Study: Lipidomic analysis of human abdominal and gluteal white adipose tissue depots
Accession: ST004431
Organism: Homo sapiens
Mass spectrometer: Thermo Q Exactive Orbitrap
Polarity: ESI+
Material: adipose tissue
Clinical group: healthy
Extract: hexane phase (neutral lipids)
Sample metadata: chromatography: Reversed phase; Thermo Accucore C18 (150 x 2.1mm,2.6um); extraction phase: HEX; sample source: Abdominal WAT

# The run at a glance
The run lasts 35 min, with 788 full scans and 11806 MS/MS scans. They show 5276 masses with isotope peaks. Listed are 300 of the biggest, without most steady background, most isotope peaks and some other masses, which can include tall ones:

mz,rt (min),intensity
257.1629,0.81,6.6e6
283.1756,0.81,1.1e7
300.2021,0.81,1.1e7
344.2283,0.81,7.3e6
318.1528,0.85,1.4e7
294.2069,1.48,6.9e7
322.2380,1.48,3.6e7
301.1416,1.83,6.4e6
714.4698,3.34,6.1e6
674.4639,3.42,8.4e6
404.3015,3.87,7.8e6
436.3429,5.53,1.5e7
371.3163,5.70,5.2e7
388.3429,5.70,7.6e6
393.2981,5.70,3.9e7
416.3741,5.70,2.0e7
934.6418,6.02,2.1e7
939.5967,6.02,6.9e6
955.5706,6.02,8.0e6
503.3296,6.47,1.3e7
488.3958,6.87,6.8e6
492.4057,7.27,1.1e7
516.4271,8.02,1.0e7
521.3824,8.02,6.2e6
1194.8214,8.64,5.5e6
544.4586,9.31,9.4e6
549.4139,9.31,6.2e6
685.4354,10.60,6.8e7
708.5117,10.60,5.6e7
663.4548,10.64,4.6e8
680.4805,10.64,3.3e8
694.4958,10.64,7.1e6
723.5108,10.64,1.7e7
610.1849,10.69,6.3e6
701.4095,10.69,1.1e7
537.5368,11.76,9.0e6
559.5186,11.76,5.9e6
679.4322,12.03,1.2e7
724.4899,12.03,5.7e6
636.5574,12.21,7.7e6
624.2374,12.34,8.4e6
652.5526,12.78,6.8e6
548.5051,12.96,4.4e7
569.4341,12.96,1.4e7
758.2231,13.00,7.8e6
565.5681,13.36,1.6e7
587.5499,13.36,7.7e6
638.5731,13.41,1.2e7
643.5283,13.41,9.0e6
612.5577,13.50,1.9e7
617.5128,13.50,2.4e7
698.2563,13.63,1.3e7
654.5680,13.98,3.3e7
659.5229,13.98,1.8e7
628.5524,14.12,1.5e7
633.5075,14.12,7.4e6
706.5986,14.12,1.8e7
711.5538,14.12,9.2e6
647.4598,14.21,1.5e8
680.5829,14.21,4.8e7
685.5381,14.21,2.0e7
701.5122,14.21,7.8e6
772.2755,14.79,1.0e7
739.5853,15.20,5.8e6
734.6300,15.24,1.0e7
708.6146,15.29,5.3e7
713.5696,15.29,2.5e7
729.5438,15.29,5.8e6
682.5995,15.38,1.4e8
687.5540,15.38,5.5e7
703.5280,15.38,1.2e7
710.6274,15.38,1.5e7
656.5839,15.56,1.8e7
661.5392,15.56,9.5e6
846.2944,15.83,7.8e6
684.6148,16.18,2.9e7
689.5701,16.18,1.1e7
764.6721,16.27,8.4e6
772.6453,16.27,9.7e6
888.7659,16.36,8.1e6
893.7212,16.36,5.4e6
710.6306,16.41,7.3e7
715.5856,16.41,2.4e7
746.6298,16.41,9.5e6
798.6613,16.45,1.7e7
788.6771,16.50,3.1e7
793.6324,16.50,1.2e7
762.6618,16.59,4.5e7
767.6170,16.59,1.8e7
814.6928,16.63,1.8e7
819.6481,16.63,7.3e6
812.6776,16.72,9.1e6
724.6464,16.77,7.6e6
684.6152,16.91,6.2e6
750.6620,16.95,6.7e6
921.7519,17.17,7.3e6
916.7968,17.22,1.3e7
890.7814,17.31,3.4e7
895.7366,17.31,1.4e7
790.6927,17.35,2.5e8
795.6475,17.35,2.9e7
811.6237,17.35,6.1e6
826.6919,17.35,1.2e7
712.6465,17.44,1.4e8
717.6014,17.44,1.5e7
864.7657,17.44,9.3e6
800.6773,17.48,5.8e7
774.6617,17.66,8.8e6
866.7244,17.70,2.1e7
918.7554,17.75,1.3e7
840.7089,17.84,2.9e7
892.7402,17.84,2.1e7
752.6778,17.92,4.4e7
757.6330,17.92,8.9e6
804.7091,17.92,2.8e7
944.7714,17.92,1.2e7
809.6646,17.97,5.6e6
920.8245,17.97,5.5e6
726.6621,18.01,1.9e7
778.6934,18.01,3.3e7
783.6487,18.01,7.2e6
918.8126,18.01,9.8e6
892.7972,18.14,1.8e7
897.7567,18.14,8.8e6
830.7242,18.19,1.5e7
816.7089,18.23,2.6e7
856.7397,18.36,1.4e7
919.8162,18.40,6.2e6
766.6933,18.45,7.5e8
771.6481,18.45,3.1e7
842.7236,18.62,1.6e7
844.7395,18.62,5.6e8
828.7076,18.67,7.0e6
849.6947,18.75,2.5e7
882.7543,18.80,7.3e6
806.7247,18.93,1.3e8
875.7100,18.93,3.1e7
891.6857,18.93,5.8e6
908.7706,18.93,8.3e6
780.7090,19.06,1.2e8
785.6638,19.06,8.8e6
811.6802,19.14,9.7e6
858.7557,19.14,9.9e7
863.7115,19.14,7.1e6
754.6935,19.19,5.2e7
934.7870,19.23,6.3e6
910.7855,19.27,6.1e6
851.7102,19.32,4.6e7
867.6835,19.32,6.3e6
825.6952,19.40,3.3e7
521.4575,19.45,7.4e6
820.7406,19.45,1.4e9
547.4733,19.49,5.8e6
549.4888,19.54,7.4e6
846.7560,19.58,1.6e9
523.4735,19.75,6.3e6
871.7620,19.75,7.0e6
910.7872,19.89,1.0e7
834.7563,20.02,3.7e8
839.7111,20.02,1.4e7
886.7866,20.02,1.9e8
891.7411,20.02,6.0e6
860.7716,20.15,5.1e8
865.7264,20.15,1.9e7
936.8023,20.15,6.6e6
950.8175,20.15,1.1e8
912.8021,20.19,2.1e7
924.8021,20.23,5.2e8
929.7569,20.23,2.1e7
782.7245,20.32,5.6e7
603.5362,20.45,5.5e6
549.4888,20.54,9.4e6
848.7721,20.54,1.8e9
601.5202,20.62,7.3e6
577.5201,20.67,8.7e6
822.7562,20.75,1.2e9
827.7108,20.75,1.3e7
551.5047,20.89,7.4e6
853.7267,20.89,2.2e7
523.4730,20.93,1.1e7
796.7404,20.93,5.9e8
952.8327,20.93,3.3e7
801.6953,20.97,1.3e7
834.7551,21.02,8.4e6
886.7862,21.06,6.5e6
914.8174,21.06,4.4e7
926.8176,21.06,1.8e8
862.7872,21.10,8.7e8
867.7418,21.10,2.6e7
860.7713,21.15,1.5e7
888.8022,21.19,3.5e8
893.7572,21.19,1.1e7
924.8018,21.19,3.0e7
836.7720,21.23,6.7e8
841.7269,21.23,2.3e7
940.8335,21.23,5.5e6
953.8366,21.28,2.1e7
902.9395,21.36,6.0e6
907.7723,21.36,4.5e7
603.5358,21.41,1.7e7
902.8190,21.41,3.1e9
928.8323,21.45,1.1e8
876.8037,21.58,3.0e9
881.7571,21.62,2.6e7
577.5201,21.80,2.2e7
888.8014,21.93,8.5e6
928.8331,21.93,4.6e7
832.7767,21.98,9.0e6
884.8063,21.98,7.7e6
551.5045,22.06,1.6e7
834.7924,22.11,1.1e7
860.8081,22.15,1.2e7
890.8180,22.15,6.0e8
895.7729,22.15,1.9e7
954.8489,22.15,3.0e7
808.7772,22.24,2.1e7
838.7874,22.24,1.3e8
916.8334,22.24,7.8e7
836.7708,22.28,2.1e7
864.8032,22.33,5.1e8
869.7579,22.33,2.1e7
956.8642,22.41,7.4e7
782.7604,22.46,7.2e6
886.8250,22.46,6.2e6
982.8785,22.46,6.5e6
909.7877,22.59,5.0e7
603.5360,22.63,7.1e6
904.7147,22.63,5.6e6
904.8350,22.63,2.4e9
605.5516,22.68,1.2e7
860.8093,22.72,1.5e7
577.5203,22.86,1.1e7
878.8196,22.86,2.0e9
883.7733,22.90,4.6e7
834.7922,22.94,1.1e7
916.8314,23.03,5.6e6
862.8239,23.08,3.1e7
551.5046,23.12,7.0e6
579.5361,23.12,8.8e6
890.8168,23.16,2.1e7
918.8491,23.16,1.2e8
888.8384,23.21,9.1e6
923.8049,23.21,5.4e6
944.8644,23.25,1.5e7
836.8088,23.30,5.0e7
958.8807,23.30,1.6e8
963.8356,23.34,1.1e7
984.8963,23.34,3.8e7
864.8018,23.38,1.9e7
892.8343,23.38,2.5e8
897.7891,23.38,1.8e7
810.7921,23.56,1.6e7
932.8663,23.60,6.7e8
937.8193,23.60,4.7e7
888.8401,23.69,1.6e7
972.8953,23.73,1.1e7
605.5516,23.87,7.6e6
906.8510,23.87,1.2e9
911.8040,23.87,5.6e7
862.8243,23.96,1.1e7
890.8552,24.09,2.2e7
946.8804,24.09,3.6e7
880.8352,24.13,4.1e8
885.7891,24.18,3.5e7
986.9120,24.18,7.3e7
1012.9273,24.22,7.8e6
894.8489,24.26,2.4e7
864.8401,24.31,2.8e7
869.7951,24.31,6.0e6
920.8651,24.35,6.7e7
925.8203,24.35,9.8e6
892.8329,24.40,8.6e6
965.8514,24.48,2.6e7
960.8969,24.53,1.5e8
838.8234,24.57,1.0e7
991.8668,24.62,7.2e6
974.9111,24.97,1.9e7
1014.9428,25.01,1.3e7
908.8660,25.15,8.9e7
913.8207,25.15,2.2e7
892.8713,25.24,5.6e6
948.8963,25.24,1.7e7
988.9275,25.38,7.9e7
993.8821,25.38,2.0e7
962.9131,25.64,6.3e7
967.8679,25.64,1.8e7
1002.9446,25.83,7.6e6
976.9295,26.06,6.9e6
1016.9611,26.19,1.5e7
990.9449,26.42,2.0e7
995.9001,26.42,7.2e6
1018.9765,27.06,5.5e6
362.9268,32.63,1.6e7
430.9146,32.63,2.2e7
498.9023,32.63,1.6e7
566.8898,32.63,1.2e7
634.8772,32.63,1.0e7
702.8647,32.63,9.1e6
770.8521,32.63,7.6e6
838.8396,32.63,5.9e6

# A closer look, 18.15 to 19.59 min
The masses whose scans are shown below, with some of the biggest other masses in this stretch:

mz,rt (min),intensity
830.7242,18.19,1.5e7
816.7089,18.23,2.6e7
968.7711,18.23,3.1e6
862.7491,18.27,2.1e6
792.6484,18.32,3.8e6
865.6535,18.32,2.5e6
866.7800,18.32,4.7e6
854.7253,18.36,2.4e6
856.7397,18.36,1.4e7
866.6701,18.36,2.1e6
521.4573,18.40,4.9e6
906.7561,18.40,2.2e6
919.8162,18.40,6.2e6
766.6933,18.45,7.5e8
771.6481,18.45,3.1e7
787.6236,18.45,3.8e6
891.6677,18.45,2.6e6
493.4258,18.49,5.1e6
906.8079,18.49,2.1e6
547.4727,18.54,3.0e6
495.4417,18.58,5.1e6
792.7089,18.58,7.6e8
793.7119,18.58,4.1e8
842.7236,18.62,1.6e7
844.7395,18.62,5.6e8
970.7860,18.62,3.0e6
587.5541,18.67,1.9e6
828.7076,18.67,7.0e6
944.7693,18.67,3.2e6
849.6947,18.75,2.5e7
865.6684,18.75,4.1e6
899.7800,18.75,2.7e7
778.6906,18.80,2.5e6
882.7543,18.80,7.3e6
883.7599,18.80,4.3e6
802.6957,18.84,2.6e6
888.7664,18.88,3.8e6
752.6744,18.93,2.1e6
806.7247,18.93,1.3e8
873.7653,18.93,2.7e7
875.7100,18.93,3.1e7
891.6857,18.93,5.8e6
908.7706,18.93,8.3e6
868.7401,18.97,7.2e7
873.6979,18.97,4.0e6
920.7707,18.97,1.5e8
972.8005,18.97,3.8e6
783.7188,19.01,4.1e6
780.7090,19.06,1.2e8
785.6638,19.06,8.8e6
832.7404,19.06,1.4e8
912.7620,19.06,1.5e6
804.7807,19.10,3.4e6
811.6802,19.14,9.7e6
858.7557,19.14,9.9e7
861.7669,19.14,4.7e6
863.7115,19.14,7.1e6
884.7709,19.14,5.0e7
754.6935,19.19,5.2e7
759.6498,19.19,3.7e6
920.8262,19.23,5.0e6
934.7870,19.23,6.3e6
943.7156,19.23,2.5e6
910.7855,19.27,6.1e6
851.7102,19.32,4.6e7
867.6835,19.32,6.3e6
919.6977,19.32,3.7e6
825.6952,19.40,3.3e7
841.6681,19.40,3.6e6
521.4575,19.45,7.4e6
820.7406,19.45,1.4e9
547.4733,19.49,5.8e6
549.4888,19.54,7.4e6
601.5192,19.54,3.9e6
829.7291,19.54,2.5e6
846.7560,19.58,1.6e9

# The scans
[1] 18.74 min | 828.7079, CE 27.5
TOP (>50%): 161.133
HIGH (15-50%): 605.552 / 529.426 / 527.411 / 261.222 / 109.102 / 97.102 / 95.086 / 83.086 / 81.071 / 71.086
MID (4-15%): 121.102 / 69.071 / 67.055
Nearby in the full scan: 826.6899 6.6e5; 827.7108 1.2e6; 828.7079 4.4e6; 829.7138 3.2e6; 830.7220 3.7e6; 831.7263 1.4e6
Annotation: Best ion formula, uncertain: C50H95NNaO6+. Another ion of the same compound would help confirm this.
Assigned peaks:
- 529.426: C32H58NaO4+
- 527.411: C32H56NaO4+
- 261.222: C18H29O+
- 161.133: C12H17+
- 109.102: C8H13+
- 97.102: C7H13+
- 95.086: C7H11+
- 83.086: C6H11+
- 81.071: C6H9+
- 71.086: C5H11+
- 69.071: C5H9+
- 67.055: C5H7+

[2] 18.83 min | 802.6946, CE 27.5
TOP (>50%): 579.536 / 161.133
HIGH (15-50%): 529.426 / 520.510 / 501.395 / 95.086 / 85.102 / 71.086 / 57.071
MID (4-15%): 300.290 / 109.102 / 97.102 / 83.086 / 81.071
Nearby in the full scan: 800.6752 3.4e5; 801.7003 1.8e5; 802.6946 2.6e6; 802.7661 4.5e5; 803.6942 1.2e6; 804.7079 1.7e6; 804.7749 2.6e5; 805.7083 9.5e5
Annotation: By mass alone: 161.133 C12H17+, 109.102 C8H13+, 97.102 C7H13+, 95.086 C7H11+, 85.102 C6H13+, 83.086 C6H11+, 81.071 C6H9+, 71.086 C5H11+, 57.071 C4H9+.

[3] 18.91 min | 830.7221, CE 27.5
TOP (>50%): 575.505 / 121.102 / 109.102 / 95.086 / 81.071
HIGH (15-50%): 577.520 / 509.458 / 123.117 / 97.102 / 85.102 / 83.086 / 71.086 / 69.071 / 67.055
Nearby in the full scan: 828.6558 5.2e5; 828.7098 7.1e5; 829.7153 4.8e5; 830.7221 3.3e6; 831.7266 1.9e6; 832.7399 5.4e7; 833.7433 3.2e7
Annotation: Ion formula C52H96NO6+; adduct and structure open. A better scan would help confirm this.
Assigned peaks:
- 577.520: C37H69O4+
- 575.505: C37H67O4+
- 509.458: C32H61O4+
- 109.102: C8H13+
- 97.102: C7H13+
- 95.086: C7H11+
- 85.102: C6H13+
- 83.086: C6H11+
- 81.071: C6H9+
- 71.086: C5H11+
- 69.071: C5H9+
- 67.055: C5H7+

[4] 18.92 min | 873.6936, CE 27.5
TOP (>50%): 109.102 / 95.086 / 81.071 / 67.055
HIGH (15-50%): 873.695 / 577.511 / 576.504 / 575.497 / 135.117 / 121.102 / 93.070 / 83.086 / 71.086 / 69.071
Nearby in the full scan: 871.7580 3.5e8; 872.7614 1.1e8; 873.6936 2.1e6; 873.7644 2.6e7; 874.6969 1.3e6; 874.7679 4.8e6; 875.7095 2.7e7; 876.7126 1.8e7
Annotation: Best ion formula, uncertain: C55H94NaO6+.
Assigned peaks:
- 873.695: precursor
- 109.102: C8H13+
- 95.086: C7H11+
- 93.070: C7H9+
- 83.086: C6H11+
- 81.071: C6H9+
- 71.086: C5H11+
- 69.071: C5H9+
- 67.055: C5H7+

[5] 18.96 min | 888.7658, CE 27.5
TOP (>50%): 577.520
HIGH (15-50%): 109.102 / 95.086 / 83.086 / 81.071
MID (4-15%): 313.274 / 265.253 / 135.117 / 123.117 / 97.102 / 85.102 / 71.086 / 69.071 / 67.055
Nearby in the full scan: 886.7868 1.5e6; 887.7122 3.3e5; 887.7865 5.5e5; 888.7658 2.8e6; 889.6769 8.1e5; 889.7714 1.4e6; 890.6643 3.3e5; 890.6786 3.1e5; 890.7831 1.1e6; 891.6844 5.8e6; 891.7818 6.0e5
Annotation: Ion C55H102NO7+, likely [M+NH4]+ of C55H98O7; structure open.
Assigned peaks:
- 577.520: C37H69O4+
- 265.253: C18H33O+
- 109.102: C8H13+
- 97.102: C7H13+
- 95.086: C7H11+
- 85.102: C6H13+
- 83.086: C6H11+
- 81.071: C6H9+
- 71.086: C5H11+
- 69.071: C5H9+
- 67.055: C5H7+

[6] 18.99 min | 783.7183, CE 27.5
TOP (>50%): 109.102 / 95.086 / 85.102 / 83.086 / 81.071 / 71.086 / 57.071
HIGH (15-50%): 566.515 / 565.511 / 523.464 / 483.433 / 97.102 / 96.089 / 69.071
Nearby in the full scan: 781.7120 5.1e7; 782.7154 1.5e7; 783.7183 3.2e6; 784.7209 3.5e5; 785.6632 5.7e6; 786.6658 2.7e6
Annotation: Ion formula C47H95N2O6+; adduct and structure open. Another ion of the same compound would help confirm this.
Assigned peaks:
- 109.102: C8H13+
- 97.102: C7H13+
- 95.086: C7H11+
- 85.102: C6H13+
- 83.086: C6H11+
- 81.071: C6H9+
- 71.086: C5H11+
- 69.071: C5H9+
- 57.071: C4H9+

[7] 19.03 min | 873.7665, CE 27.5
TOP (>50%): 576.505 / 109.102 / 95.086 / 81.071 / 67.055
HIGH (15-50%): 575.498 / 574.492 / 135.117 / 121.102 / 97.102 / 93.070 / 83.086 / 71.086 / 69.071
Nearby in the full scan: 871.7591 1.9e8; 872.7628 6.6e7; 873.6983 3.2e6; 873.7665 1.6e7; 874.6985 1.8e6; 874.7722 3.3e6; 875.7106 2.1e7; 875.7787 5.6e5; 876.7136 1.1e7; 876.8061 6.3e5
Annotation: Ion formula C54H101N2O6+; adduct and structure open. Another ion of the same compound would help confirm this.
Assigned peaks:
- 109.102: C8H13+
- 97.102: C7H13+
- 95.086: C7H11+
- 93.070: C7H9+
- 83.086: C6H11+
- 81.071: C6H9+
- 71.086: C5H11+
- 69.071: C5H9+
- 67.055: C5H7+

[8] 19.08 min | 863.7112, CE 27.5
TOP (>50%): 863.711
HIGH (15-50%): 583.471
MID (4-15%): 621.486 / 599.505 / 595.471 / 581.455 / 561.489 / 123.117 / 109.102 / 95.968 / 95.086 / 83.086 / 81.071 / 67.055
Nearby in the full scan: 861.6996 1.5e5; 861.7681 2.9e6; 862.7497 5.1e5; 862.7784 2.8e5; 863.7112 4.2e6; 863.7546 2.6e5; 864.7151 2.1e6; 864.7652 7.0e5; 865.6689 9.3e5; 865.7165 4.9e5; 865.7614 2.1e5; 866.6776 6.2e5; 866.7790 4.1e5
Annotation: Ion C54H96NaO6+, likely [M+Na]+ of C54H96O6; structure open. Class: Glycerolipids.
Assigned peaks:
- 863.711: precursor
- 621.486: C39H66NaO4+
- 595.471: C37H64NaO4+
- 583.471: C36H64NaO4+
- 581.455: C36H62NaO4+
- 109.102: C8H13+
- 95.086: C7H11+
- 83.086: C6H11+
- 81.071: C6H9+
- 67.055: C5H7+

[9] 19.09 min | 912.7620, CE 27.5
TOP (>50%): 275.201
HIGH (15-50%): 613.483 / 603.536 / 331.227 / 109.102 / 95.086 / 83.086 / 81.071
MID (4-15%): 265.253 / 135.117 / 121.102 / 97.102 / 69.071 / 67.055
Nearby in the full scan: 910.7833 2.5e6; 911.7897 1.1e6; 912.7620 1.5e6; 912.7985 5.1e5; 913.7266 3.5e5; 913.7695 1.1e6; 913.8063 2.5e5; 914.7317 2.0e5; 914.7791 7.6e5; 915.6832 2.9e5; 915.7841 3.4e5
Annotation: By mass alone: 109.102 C8H13+, 97.102 C7H13+, 95.086 C7H11+, 83.086 C6H11+, 81.071 C6H9+, 69.071 C5H9+, 67.055 C5H7+.

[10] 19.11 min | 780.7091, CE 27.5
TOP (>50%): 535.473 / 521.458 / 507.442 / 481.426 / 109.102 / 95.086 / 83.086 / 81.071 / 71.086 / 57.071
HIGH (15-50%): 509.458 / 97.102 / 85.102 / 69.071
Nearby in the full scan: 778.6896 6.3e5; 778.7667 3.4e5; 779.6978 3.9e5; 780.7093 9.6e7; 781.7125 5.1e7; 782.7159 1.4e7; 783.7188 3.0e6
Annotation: Level 3: TG 45:1 | C48H90O6 | [M+NH4]+. Sum composition; the individual chains are not resolved.
Assigned peaks:
- 535.473: C34H63O4+
- 521.458: C33H61O4+
- 509.458: C32H61O4+
- 507.442: C32H59O4+
- 481.426: C30H57O4+
- 109.102: C8H13+
- 97.102: C7H13+
- 95.086: C7H11+
- 85.102: C6H13+
- 83.086: C6H11+
- 81.071: C6H9+
- 71.086: C5H11+
- 69.071: C5H9+
- 57.071: C4H9+

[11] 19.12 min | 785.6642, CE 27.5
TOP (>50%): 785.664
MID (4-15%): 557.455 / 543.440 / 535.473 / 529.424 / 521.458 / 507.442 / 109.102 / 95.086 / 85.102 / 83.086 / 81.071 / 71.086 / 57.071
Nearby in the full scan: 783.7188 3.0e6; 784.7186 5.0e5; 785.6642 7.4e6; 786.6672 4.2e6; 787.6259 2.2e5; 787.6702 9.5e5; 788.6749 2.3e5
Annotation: Appears at about the same time as scan 10, and together they fit one molecule, C48H90O6, as [M+NH4]+ there and [M+Na]+ here. So this ion is probably C48H90NaO6+.
Assigned peaks:
- 785.664: precursor
- 557.455: C34H62NaO4+
- 543.440: C33H60NaO4+
- 529.424: C32H58NaO4+
- 109.102: C8H13+
- 95.086: C7H11+
- 85.102: C6H13+
- 83.086: C6H11+
- 81.071: C6H9+
- 71.086: C5H11+
- 57.071: C4H9+

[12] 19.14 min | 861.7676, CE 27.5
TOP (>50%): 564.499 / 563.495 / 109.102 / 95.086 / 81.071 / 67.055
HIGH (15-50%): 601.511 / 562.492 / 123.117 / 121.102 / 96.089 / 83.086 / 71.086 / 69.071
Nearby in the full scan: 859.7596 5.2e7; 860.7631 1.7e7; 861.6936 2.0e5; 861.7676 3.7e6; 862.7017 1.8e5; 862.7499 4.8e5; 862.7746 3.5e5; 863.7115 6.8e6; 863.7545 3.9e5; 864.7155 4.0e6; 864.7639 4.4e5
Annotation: Ion formula C53H101N2O6+; adduct and structure open. Another ion of the same compound would help confirm this.
Assigned peaks:
- 601.511: C38H67NO4+•
- 563.495: C35H65NO4+•
- 109.102: C8H13+
- 95.086: C7H11+
- 83.086: C6H11+
- 81.071: C6H9+
- 71.086: C5H11+
- 69.071: C5H9+
- 67.055: C5H7+

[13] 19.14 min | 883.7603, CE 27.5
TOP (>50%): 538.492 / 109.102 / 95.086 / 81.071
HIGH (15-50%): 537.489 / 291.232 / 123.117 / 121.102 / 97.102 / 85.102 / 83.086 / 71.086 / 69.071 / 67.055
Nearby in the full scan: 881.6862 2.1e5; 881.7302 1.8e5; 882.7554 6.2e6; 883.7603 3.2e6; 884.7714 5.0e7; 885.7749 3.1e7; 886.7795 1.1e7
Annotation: Best ion formula, uncertain: C56H100NO6+.

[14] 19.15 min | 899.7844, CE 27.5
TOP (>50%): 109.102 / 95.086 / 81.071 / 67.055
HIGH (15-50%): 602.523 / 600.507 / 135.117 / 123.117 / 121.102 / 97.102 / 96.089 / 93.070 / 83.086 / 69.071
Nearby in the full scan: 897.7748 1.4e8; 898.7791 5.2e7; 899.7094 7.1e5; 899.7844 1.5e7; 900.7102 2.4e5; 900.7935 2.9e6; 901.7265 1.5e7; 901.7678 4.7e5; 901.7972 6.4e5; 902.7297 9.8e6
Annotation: Ion formula C56H103N2O6+; adduct and structure open. Another ion of the same compound would help confirm this.
Assigned peaks:
- 109.102: C8H13+
- 97.102: C7H13+
- 95.086: C7H11+
- 93.070: C7H9+
- 83.086: C6H11+
- 81.071: C6H9+
- 69.071: C5H9+
- 67.055: C5H7+

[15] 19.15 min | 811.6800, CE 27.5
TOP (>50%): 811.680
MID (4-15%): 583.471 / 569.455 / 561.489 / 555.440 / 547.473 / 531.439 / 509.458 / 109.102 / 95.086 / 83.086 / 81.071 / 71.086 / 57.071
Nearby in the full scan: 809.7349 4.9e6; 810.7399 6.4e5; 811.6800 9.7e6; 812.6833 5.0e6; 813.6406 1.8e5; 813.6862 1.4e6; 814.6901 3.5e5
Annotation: Best ion formula, uncertain: C50H92NaO6+.
Assigned peaks:
- 811.680: precursor
- 583.471: C36H64NaO4+
- 569.455: C35H62NaO4+
- 555.440: C34H60NaO4+
- 531.439: C32H60NaO4+
- 109.102: C8H13+
- 95.086: C7H11+
- 83.086: C6H11+
- 81.071: C6H9+
- 71.086: C5H11+
- 57.071: C4H9+

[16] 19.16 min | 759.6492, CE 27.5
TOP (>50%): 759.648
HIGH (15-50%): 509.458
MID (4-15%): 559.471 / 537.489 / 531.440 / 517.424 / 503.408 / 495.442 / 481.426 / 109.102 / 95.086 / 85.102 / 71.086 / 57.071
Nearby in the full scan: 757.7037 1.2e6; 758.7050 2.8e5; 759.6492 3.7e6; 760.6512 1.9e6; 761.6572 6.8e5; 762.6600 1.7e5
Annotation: Best ion formula, uncertain: C46H88NaO6+.
Assigned peaks:
- 759.648: precursor
- 559.471: C34H64NaO4+
- 531.440: C32H60NaO4+
- 517.424: C31H58NaO4+
- 503.408: C30H56NaO4+
- 109.102: C8H13+
- 95.086: C7H11+
- 85.102: C6H13+
- 71.086: C5H11+
- 57.071: C4H9+

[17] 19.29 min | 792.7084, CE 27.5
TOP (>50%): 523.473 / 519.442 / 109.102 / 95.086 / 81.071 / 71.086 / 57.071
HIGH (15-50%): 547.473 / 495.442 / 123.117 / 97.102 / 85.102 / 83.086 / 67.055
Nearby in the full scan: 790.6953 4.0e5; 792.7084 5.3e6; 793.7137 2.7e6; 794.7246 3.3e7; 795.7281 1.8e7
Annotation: Lipid: TG 46:2 (C49H90O6, [M+NH4]+).
Assigned peaks:
- 547.473: C35H63O4+
- 523.473: C33H63O4+
- 519.442: C33H59O4+
- 495.442: C31H59O4+
- 109.102: C8H13+
- 97.102: C7H13+
- 95.086: C7H11+
- 85.102: C6H13+
- 83.086: C6H11+
- 81.071: C6H9+
- 71.086: C5H11+
- 67.055: C5H7+
- 57.071: C4H9+

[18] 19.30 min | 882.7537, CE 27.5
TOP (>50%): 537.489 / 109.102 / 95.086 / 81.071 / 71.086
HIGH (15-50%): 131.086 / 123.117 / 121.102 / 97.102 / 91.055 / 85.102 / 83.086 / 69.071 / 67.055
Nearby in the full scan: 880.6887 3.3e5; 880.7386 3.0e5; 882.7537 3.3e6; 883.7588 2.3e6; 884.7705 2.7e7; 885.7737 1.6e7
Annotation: triacylglycerol; TG 53:6; C56H96O6; [M+NH4]+. Only the total of carbons and double bonds is known.
Assigned peaks:
- 537.489: C34H65O4+
- 131.086: C10H11+
- 109.102: C8H13+
- 97.102: C7H13+
- 95.086: C7H11+
- 91.055: C7H7+
- 85.102: C6H13+
- 83.086: C6H11+
- 81.071: C6H9+
- 71.086: C5H11+
- 69.071: C5H9+
- 67.055: C5H7+

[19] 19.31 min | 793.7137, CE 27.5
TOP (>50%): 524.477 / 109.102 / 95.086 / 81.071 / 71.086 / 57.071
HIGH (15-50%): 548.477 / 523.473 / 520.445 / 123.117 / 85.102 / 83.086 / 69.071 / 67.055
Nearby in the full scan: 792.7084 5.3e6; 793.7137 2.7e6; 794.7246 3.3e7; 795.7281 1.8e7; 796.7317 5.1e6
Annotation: Best ion formula, uncertain: C49H94NO6+.

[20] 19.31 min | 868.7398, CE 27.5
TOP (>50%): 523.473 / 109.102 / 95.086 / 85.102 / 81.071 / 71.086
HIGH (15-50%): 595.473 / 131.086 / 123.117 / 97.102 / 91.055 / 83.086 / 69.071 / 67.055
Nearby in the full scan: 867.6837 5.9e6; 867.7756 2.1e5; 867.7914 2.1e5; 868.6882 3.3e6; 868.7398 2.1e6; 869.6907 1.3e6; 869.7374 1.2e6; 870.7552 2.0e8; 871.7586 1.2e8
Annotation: Ion C55H98NO6+, likely [M+NH4]+ of C55H94O6; structure open.
Assigned peaks:
- 595.473: C39H63O4+
- 523.473: C33H63O4+
- 131.086: C10H11+
- 109.102: C8H13+
- 97.102: C7H13+
- 95.086: C7H11+
- 91.055: C7H7+
- 85.102: C6H13+
- 83.086: C6H11+
- 81.071: C6H9+
- 71.086: C5H11+
- 69.071: C5H9+
- 67.055: C5H7+

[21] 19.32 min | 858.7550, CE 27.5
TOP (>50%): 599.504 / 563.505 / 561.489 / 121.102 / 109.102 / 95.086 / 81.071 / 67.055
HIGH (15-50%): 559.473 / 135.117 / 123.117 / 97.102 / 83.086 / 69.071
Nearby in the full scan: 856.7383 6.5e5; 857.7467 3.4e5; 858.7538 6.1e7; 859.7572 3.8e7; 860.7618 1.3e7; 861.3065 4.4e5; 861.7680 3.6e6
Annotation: This mass peaks at the same time as that of scan 8, and together they fit one molecule, C54H96O6, as [M+Na]+ there and [M+NH4]+ here. [M+NH4]+ of TG 51:4, C54H96O6 (rule-based lipid annotation). Only the total of carbons and double bonds is known.
Assigned peaks:
- 599.504: C39H67O4+
- 563.505: C36H67O4+
- 561.489: C36H65O4+
- 559.473: C36H63O4+
- 109.102: C8H13+
- 97.102: C7H13+
- 95.086: C7H11+
- 83.086: C6H11+
- 81.071: C6H9+
- 69.071: C5H9+
- 67.055: C5H7+

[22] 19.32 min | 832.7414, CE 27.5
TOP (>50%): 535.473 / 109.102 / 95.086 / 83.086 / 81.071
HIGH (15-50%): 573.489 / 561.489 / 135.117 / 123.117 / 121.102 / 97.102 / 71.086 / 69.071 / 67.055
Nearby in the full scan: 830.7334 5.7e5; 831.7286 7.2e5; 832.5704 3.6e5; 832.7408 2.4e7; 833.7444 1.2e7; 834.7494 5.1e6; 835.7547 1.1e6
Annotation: triacylglycerol; TG 49:3; C52H94O6; [M+NH4]+.
Assigned peaks:
- 573.489: C37H65O4+
- 561.489: C36H65O4+
- 535.473: C34H63O4+
- 109.102: C8H13+
- 97.102: C7H13+
- 95.086: C7H11+
- 83.086: C6H11+
- 81.071: C6H9+
- 71.086: C5H11+
- 69.071: C5H9+
- 67.055: C5H7+

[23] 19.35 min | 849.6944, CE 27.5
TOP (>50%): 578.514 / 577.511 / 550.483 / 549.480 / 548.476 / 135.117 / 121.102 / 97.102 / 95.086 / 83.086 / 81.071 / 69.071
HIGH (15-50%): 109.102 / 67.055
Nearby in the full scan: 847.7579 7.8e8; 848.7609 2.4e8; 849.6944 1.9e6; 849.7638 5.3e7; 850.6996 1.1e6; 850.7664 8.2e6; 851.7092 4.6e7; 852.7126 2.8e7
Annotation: Best ion formula, uncertain: C53H94NaO6+. A better scan would help confirm this. The spectrum may be mixed.

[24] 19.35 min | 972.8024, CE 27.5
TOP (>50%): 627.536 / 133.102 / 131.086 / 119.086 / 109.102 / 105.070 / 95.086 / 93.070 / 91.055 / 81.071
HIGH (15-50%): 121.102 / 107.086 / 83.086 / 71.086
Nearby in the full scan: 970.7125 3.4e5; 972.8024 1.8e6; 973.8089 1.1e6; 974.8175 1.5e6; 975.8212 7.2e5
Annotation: Level 3: TG 60:10 | C63H102O6 | [M+NH4]+.
Assigned peaks:
- 627.536: C41H71O4+
- 133.102: C10H13+
- 131.086: C10H11+
- 119.086: C9H11+
- 109.102: C8H13+
- 107.086: C8H11+
- 105.070: C8H9+
- 95.086: C7H11+
- 93.070: C7H9+
- 91.055: C7H7+
- 83.086: C6H11+
- 81.071: C6H9+
- 71.086: C5H11+

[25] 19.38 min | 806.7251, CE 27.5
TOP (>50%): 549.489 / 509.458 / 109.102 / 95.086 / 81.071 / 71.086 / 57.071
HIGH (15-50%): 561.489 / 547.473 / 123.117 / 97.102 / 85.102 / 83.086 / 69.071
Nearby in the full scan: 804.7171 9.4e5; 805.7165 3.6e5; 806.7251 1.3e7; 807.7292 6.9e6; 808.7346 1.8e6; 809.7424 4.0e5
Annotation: [M+NH4]+ of TG 47:2, C50H92O6 (rule-based lipid annotation). Sum composition; the individual chains are not resolved.
Assigned peaks:
- 561.489: C36H65O4+
- 549.489: C35H65O4+
- 547.473: C35H63O4+
- 509.458: C32H61O4+
- 109.102: C8H13+
- 97.102: C7H13+
- 95.086: C7H11+
- 85.102: C6H13+
- 83.086: C6H11+
- 81.071: C6H9+
- 71.086: C5H11+
- 69.071: C5H9+
- 57.071: C4H9+

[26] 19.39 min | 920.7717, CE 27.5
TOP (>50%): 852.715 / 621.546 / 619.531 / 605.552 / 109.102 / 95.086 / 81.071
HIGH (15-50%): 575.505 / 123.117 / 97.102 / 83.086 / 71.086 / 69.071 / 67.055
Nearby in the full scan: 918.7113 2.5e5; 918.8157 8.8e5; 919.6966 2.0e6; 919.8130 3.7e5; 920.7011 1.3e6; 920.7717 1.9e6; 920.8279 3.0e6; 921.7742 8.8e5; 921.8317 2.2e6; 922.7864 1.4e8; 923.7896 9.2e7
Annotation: Ion formula C59H102NO6+; adduct and structure open.
Assigned peaks:
- 852.715: C54H94NO6+
- 621.546: C39H73O5+
- 619.531: C39H71O5+
- 605.552: C39H73O4+
- 575.505: C37H67O4+
- 109.102: C8H13+
- 97.102: C7H13+
- 95.086: C7H11+
- 83.086: C6H11+
- 81.071: C6H9+
- 71.086: C5H11+
- 69.071: C5H9+
- 67.055: C5H7+

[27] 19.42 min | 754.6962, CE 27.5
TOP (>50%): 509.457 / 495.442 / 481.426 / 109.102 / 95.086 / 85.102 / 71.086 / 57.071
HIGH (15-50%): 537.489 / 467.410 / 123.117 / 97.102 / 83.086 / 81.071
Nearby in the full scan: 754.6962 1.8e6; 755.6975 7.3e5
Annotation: Lipid: TG 43:0 (C46H88O6, [M+NH4]+).
Assigned peaks:
- 537.489: C34H65O4+
- 509.457: C32H61O4+
- 495.442: C31H59O4+
- 481.426: C30H57O4+
- 467.410: C29H55O4+
- 109.102: C8H13+
- 97.102: C7H13+
- 95.086: C7H11+
- 85.102: C6H13+
- 83.086: C6H11+
- 81.071: C6H9+
- 71.086: C5H11+
- 57.071: C4H9+

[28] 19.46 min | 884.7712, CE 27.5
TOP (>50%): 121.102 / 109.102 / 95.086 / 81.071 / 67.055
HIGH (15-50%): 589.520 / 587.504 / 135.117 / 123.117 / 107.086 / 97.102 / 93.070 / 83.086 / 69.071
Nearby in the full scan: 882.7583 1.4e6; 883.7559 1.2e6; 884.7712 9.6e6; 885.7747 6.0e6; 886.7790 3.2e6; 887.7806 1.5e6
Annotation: [M+NH4]+ of TG 53:5, C56H98O6 (rule-based lipid annotation). Only the total of carbons and double bonds is known.
Assigned peaks:
- 589.520: C38H69O4+
- 587.504: C38H67O4+
- 109.102: C8H13+
- 107.086: C8H11+
- 97.102: C7H13+
- 95.086: C7H11+
- 93.070: C7H9+
- 83.086: C6H11+
- 81.071: C6H9+
- 69.071: C5H9+
- 67.055: C5H7+

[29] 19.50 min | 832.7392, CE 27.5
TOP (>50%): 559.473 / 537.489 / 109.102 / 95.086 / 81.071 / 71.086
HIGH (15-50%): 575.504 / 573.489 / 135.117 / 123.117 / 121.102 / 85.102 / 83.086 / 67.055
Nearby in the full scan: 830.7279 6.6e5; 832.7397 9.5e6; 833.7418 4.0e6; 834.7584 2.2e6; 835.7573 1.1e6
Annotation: triacylglycerol; TG 49:3; C52H94O6; [M+NH4]+.
Assigned peaks:
- 575.504: C37H67O4+
- 573.489: C37H65O4+
- 559.473: C36H63O4+
- 537.489: C34H65O4+
- 109.102: C8H13+
- 95.086: C7H11+
- 85.102: C6H13+
- 83.086: C6H11+
- 81.071: C6H9+
- 71.086: C5H11+
- 67.055: C5H7+

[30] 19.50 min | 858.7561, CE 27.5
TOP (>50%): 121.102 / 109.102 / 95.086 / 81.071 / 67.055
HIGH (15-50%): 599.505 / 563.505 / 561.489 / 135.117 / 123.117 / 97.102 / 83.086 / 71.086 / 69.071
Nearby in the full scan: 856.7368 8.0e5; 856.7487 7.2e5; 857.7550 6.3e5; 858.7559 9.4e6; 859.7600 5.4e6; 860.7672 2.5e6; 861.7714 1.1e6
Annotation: This mass peaks at the same time as that of scan 8, and together they fit one molecule, C54H96O6, as [M+Na]+ there and [M+NH4]+ here. Lipid: TG 51:4 (C54H96O6, [M+NH4]+). Sum composition; the individual chains are not resolved.
Assigned peaks:
- 599.505: C39H67O4+
- 563.505: C36H67O4+
- 561.489: C36H65O4+
- 109.102: C8H13+
- 97.102: C7H13+
- 95.086: C7H11+
- 83.086: C6H11+
- 81.071: C6H9+
- 71.086: C5H11+
- 69.071: C5H9+
- 67.055: C5H7+

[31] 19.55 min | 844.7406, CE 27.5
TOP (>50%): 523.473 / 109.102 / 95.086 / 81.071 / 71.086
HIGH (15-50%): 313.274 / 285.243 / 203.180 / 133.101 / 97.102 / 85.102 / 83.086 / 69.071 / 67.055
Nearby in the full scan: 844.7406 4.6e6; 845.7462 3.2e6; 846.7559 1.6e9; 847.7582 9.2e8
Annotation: Lipid: TG 50:4 (C53H94O6, [M+NH4]+). Sum composition; the individual chains are not resolved.
Assigned peaks:
- 523.473: C33H63O4+
- 313.274: C19H37O3+
- 285.243: C17H33O3+
- 203.180: C15H23+
- 133.101: C10H13+
- 109.102: C8H13+
- 97.102: C7H13+
- 95.086: C7H11+
- 85.102: C6H13+
- 83.086: C6H11+
- 81.071: C6H9+
- 71.086: C5H11+
- 69.071: C5H9+
- 67.055: C5H7+

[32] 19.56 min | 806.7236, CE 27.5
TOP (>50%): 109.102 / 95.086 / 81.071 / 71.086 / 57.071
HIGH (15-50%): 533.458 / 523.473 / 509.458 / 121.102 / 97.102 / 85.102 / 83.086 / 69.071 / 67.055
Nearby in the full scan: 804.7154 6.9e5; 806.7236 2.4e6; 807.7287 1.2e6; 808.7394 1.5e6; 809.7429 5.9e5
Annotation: Lipid: TG 47:2 (C50H92O6, [M+NH4]+). Only the total of carbons and double bonds is known.
Assigned peaks:
- 533.458: C34H61O4+
- 523.473: C33H63O4+
- 509.458: C32H61O4+
- 109.102: C8H13+
- 97.102: C7H13+
- 95.086: C7H11+
- 85.102: C6H13+
- 83.086: C6H11+
- 81.071: C6H9+
- 71.086: C5H11+
- 69.071: C5H9+
- 67.055: C5H7+
- 57.071: C4H9+

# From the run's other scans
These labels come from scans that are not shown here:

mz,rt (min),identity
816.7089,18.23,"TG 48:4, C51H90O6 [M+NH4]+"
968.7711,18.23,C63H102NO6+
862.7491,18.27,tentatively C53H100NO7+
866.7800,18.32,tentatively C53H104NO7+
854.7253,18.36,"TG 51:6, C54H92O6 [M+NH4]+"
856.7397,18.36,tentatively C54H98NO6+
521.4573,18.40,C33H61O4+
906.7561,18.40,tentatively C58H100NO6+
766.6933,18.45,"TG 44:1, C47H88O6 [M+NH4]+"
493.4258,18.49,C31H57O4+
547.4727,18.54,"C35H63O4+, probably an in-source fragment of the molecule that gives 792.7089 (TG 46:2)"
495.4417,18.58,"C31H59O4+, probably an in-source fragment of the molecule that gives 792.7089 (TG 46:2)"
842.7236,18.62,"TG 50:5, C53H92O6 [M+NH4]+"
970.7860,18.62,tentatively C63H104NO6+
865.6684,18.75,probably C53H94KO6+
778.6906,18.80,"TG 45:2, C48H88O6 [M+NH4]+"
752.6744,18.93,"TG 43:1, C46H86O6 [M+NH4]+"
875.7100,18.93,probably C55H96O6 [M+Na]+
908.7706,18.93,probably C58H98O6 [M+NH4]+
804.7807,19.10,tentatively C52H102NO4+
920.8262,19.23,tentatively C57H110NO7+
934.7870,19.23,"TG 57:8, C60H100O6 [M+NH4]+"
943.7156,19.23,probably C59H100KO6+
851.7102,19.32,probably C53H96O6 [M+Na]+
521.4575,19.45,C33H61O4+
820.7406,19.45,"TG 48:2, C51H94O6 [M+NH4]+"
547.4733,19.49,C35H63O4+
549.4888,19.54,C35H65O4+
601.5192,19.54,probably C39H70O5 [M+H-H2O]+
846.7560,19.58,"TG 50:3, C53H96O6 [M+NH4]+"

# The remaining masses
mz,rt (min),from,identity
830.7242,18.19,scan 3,probably C52H96NO6+
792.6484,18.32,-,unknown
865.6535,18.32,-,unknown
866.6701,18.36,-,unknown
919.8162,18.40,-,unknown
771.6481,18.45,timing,probably [M+Na]+ of the molecule that gives 766.6933 (TG 44:1)
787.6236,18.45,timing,probably [M+K]+ of the molecule that gives 766.6933 (TG 44:1)
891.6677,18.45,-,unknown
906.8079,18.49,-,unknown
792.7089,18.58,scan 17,"TG 46:2, C49H90O6 [M+NH4]+"
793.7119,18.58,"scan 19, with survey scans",probably an isotope peak of 792.7089
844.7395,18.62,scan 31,"TG 50:4, C53H94O6 [M+NH4]+"
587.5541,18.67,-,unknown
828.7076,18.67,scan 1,tentatively C50H95NNaO6+
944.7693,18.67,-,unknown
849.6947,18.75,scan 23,tentatively C53H94NaO6+ (the spectrum may be mixed)
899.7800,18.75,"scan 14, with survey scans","probably an isotope peak of 896.7702, and not the ion that its scan alone suggests"
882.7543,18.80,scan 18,"TG 53:6, C56H96O6 [M+NH4]+"
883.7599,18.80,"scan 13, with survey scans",probably an isotope peak of 882.7543
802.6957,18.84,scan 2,unknown
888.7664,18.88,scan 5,probably C55H98O7 [M+NH4]+
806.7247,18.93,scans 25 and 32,"TG 47:2, C50H92O6 [M+NH4]+"
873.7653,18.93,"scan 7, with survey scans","probably an isotope peak of 870.7554, and not the ion that its scan alone suggests"
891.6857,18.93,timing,probably [M+K]+ of the molecule that gives 875.7100 (C55H96O6)
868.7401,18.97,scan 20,probably C55H94O6 [M+NH4]+
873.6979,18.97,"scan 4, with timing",probably [M+Na]+ of the molecule that gives 868.7401 (C55H94O6)
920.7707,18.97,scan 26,C59H102NO6+
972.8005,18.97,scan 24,"TG 60:10, C63H102O6 [M+NH4]+"
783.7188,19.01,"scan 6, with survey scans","probably an isotope peak of 780.7090, and not the ion that its scan alone suggests"
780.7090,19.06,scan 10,"TG 45:1, C48H90O6 [M+NH4]+"
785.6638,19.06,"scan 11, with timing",probably [M+Na]+ of the molecule that gives 780.7090 (TG 45:1)
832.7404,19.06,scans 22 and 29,"TG 49:3, C52H94O6 [M+NH4]+"
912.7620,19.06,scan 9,unknown
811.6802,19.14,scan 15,tentatively C50H92NaO6+
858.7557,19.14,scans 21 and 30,"TG 51:4, C54H96O6 [M+NH4]+"
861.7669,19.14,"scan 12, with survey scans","probably an isotope peak of 858.7557, and not the ion that its scan alone suggests"
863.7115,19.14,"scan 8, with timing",probably [M+Na]+ of the molecule that gives 858.7557 (TG 51:4)
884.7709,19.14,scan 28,"TG 53:5, C56H98O6 [M+NH4]+"
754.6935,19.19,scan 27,"TG 43:0, C46H88O6 [M+NH4]+"
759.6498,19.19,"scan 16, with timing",probably [M+Na]+ of the molecule that gives 754.6935 (TG 43:0)
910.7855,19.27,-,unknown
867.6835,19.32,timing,probably [M+K]+ of the molecule that gives 851.7102 (C53H96O6)
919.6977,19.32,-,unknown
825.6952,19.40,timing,probably [M+Na]+ of the molecule that gives 820.7406 (TG 48:2)
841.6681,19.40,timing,probably [M+K]+ of the molecule that gives 820.7406 (TG 48:2)
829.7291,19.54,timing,probably [M+H]+ of the molecule that gives 846.7560 (TG 50:3)

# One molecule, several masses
- At 18.45 min, 3 masses probably come from one molecule, TG 44:1 (C47H88O6): 766.6933 [M+NH4]+, 771.6481 [M+Na]+ and 787.6236 [M+K]+.
- At 18.58 min, 3 masses probably come from one molecule, TG 46:2 (C49H90O6): 792.7089 [M+NH4]+, 495.4417 fragment and 547.4727 fragment.
- At 18.93 min, 2 masses probably come from one molecule, C55H96O6: 875.7100 [M+Na]+ and 891.6857 [M+K]+.
- At 18.97 min, 2 masses probably come from one molecule, C55H94O6: 868.7401 [M+NH4]+ and 873.6979 [M+Na]+.
- At 19.06 min, 2 masses probably come from one molecule, TG 45:1 (C48H90O6): 780.7090 [M+NH4]+ and 785.6638 [M+Na]+.
- At 19.14 min, 2 masses probably come from one molecule, TG 51:4 (C54H96O6): 858.7557 [M+NH4]+ and 863.7115 [M+Na]+.
- At 19.19 min, 2 masses probably come from one molecule, TG 43:0 (C46H88O6): 754.6935 [M+NH4]+ and 759.6498 [M+Na]+.
- At 19.32 min, 2 masses probably come from one molecule, C53H96O6: 851.7102 [M+Na]+ and 867.6835 [M+K]+.
- At 19.45 min, 3 masses probably come from one molecule, TG 48:2 (C51H94O6): 820.7406 [M+NH4]+, 825.6952 [M+Na]+ and 841.6681 [M+K]+.
- At 19.58 min, 2 masses probably come from one molecule, TG 50:3 (C53H96O6): 846.7560 [M+NH4]+ and 829.7291 [M+H]+.